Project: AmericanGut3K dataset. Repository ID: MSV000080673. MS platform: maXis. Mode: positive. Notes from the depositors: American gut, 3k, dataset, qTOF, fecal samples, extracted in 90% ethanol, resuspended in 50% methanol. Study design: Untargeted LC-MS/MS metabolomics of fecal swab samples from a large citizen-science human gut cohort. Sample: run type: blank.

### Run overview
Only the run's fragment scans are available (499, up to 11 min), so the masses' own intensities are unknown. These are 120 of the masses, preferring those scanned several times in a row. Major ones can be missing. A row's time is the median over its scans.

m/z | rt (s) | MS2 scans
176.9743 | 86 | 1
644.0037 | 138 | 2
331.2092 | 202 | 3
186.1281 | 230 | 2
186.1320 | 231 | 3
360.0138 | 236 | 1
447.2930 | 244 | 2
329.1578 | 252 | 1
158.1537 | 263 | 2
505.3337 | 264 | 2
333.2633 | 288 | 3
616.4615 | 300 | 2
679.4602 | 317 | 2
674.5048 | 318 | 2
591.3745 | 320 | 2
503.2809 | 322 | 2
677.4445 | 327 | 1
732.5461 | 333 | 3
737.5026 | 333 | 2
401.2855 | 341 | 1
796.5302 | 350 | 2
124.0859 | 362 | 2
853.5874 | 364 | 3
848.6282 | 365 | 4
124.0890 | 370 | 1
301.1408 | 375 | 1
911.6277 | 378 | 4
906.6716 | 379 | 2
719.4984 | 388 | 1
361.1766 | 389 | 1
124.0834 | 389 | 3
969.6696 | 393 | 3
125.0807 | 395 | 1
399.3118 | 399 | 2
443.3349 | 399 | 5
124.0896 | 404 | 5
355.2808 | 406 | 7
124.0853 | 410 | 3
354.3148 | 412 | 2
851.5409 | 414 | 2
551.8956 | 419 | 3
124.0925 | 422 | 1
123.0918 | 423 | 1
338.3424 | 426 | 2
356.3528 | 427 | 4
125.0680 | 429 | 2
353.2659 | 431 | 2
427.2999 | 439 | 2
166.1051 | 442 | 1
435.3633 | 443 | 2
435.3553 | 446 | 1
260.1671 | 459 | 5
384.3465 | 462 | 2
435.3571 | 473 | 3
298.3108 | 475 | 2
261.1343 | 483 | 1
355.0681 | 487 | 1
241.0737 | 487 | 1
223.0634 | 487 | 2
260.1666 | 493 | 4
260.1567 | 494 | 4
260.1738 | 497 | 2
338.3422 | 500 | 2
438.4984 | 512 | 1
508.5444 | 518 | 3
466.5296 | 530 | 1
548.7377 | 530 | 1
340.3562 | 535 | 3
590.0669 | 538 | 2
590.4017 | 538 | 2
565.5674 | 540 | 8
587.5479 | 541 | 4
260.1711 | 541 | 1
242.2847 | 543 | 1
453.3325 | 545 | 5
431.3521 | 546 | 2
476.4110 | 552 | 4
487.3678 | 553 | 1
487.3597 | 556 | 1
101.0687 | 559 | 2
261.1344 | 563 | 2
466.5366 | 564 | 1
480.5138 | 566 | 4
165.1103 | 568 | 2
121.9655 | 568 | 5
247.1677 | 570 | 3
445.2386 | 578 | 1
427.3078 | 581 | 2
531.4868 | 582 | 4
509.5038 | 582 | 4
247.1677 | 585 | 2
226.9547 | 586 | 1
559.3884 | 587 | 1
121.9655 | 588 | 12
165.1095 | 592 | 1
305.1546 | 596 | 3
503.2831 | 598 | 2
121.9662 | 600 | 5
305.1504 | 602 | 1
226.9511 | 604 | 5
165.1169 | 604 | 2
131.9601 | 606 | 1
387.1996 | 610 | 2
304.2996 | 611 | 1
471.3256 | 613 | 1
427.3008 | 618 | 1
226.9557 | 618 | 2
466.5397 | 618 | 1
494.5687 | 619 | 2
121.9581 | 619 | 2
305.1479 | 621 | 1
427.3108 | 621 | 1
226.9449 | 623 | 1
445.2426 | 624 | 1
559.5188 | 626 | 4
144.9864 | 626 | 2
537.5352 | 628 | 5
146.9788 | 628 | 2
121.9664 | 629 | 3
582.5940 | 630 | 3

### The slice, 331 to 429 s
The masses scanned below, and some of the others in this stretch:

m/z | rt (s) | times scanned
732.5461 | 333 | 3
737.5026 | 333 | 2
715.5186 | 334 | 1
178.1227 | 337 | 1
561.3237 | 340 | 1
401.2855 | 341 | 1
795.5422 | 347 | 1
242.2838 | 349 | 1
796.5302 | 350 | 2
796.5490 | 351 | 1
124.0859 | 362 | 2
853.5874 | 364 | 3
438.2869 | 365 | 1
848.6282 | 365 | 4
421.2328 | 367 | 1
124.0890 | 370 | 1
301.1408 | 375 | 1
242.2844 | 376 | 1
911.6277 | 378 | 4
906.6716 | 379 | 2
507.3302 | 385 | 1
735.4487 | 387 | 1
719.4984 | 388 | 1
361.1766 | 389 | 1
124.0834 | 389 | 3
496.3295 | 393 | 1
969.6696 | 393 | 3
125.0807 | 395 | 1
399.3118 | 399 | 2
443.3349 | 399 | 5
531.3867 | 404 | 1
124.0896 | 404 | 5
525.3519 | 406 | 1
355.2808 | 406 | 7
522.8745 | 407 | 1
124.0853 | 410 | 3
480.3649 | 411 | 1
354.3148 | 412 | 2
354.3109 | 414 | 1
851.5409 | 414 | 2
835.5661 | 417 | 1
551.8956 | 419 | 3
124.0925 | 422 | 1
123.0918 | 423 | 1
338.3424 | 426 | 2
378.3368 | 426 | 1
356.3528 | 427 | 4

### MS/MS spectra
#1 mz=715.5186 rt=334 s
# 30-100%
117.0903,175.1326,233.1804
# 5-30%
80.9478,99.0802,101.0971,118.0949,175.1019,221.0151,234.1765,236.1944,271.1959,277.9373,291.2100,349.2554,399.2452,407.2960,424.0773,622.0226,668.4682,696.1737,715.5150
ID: [M+H]+ of C36H74O13, probably PPG (12), CC(O)COC(C)COC(C)COC(C)COC(C)COC(C)COC(C)COC(C)COC(C)COC(C)COC(C)COC(C)CO. (p = 0.78). Likely class: Organooxygen compounds. This scan alone may not settle the call.
Peak formulas, by exact mass: 99.0802 = C6H11O+ | 117.0903 = C6H13O2+ | 175.1326 = C9H19O3+ | 291.2100 = C22H27+ | 715.5150 = precursor
Candidates for C36H74O13 [M+H]+, with the chance of each: PPG (12), CC(O)COC(C)COC(C)COC(C)COC(C)COC(C)COC(C)COC(C)COC(C)COC(C)COC(C)COC(C)CO, p=78% | not listed, p=22%

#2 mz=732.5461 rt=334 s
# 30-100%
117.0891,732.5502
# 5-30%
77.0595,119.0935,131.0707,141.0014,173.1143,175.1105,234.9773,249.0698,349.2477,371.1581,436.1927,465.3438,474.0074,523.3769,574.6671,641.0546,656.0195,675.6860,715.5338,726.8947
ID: Comes out with scan 1, and the two masses fit one molecule, C36H74O13, as [M+H]+ there and [M+NH4]+ here. The ion is then C36H78NO13+.

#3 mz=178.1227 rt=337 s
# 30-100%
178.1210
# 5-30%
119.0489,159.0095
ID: Ion formula C11H16NO+; adduct and structure open. This scan alone may not settle the call. (p = 0.96).
Peak formulas, by exact mass: 119.0489 = C8H7O+ (loss of C3H9N) | 178.1210 = precursor

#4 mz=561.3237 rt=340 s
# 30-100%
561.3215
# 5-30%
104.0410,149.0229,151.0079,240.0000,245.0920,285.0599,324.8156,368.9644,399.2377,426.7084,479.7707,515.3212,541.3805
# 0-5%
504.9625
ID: Ion formula C26H50NaO11+; adduct and structure open. This scan alone may not settle the call.

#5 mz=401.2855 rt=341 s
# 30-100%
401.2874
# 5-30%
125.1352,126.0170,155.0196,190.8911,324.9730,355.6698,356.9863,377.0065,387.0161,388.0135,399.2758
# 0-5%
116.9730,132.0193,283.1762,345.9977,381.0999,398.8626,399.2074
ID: Ion formula probably C20H42NaO6+. Another ion of the same compound would help confirm this.

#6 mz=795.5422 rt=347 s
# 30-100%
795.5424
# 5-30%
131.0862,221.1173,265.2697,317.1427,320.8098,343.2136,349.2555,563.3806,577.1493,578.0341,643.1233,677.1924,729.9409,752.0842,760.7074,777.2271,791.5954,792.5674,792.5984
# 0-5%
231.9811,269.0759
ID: Ion formula probably C39H80NaO14+. Another ion of the same compound would help confirm this.

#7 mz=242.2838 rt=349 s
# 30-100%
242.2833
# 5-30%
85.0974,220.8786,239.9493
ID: Ion formula probably C16H36N+.

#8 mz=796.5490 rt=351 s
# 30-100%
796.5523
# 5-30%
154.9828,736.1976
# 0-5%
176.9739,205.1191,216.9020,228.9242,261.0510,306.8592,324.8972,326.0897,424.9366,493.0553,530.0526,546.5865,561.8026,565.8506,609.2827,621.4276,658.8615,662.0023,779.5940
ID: Ion formula probably C42H80NNaO9P+. Another ion of the same compound would help confirm this.

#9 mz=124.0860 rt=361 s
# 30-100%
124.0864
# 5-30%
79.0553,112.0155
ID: Ion formula C6H10N3+; adduct and structure open. This scan alone may not settle the call.

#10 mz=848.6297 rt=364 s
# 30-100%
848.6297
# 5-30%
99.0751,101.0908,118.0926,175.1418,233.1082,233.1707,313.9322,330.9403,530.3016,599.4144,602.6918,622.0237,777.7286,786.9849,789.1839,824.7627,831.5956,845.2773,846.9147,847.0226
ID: Ion formula probably C42H90NO15+. This scan alone may not settle the call. Much of the strong signal is not assigned to this ion.

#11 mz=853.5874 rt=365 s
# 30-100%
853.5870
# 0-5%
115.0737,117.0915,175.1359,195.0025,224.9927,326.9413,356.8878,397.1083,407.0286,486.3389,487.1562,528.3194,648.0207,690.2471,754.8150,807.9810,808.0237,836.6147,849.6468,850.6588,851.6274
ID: Ion formula probably C42H86NaO15+. Another ion of the same compound would help confirm this.

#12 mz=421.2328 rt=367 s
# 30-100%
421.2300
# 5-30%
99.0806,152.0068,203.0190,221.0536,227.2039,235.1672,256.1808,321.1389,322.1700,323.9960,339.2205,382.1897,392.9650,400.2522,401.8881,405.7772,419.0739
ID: Ion formula C18H39NaO7P+; adduct and structure open.

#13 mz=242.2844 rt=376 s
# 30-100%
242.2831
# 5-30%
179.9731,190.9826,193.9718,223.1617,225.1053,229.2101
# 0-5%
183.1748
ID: Ion formula probably C16H36N+.

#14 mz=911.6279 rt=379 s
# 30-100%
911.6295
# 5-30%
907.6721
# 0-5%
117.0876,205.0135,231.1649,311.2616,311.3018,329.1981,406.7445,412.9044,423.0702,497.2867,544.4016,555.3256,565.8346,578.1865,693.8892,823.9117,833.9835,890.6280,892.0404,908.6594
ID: Ion formula C45H92NaO16+; adduct and structure open. Another ion of the same compound would help confirm this.

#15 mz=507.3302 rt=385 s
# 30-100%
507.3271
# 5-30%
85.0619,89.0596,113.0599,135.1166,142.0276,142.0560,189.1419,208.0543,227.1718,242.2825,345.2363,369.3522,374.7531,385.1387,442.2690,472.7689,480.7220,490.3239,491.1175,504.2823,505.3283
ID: Ion formula C27H48NaO7+; adduct and structure open. This scan alone may not settle the call.

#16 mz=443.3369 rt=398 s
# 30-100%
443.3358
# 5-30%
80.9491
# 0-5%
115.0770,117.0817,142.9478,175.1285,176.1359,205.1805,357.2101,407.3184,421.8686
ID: Ion formula probably C23H48NaO6+. Another ion of the same compound would help confirm this.

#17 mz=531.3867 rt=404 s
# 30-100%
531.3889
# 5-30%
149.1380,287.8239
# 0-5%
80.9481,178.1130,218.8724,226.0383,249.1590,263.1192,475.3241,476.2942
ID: Ion formula probably C27H56NaO8+. Another ion of the same compound would help confirm this.

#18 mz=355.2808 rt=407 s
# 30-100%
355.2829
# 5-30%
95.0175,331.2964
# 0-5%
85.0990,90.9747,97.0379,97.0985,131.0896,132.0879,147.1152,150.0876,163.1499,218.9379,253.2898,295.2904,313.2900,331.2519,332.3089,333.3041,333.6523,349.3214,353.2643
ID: Ion formula C19H40NaO4+; adduct and structure open. Another ion of the same compound would help confirm this.

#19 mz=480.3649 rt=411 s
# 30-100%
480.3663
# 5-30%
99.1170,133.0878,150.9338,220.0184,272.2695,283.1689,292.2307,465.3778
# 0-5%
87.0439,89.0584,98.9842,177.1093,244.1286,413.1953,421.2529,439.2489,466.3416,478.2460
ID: Ion formula probably C26H51NNaO5+. Another ion of the same compound would help confirm this.

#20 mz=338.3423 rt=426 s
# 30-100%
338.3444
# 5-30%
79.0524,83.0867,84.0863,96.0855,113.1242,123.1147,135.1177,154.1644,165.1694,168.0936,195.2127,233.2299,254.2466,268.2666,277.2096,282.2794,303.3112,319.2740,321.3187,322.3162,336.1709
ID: Mass differences fit C4H8 to 282.2794. Formula: undetermined. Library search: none.

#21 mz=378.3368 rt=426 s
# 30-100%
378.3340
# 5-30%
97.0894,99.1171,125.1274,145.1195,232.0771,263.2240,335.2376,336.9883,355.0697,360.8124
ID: Ion formula probably C24H44NO2+.

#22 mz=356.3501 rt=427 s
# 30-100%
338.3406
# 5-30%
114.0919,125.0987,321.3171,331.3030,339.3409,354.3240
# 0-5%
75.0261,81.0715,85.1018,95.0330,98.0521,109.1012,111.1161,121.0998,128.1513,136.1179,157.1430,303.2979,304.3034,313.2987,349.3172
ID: Ion formula probably C22H46NO2+. (p = 0.67).
Peak formulas, by exact mass: 109.1012 = C8H13+ | 114.0919 = C6H12NO+ | 338.3406 = C22H44NO+ (loss of H2O)

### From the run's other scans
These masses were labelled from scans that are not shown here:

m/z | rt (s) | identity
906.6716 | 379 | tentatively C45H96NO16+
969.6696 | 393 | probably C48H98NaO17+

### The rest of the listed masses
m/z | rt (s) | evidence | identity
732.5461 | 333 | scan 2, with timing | probably [M+NH4]+ of the molecule that gives 715.5186 (likely PPG (12)), usually a lab contaminant
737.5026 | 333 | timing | probably [M+Na]+ of the molecule that gives 715.5186 (likely PPG (12)), usually a lab contaminant
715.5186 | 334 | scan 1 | likely PPG (12), C36H74O13 [M+H]+, usually a lab contaminant
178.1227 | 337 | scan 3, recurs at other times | probably C11H16NO+ (perhaps background, or a peak's tail)
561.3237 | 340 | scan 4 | probably C26H50NaO11+
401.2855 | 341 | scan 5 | tentatively C20H42NaO6+
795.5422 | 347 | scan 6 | tentatively C39H80NaO14+
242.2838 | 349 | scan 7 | tentatively C16H36N+
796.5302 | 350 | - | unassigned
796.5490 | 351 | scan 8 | tentatively C42H80NNaO9P+
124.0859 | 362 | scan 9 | probably C6H10N3+
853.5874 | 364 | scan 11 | tentatively C42H86NaO15+
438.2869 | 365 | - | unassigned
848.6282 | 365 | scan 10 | tentatively C42H90NO15+ (the spectrum may be mixed)
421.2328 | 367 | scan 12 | probably C18H39NaO7P+
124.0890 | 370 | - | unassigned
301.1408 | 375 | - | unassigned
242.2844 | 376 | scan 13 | tentatively C16H36N+
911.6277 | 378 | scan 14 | probably C45H92NaO16+
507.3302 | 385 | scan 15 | probably C27H48NaO7+
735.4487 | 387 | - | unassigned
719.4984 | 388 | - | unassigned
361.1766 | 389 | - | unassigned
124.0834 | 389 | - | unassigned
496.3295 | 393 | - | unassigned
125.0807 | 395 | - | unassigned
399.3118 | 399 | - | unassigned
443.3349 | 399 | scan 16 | tentatively C23H48NaO6+
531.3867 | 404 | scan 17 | tentatively C27H56NaO8+
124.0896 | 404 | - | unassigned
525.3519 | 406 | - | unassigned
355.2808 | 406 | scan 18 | probably C19H40NaO4+
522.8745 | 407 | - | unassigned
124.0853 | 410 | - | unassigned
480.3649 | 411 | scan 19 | tentatively C26H51NNaO5+
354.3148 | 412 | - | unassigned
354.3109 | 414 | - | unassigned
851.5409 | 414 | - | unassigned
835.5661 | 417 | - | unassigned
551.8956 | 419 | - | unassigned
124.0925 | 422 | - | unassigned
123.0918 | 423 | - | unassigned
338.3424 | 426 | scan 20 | unassigned
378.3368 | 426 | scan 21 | tentatively C24H44NO2+
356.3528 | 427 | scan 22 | tentatively C22H46NO2+

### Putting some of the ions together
- At 334 s, 3 masses probably come from one molecule, likely PPG (12) (C36H74O13), usually a lab contaminant: 715.5186 [M+H]+, 737.5026 [M+Na]+ and 732.5461 [M+NH4]+.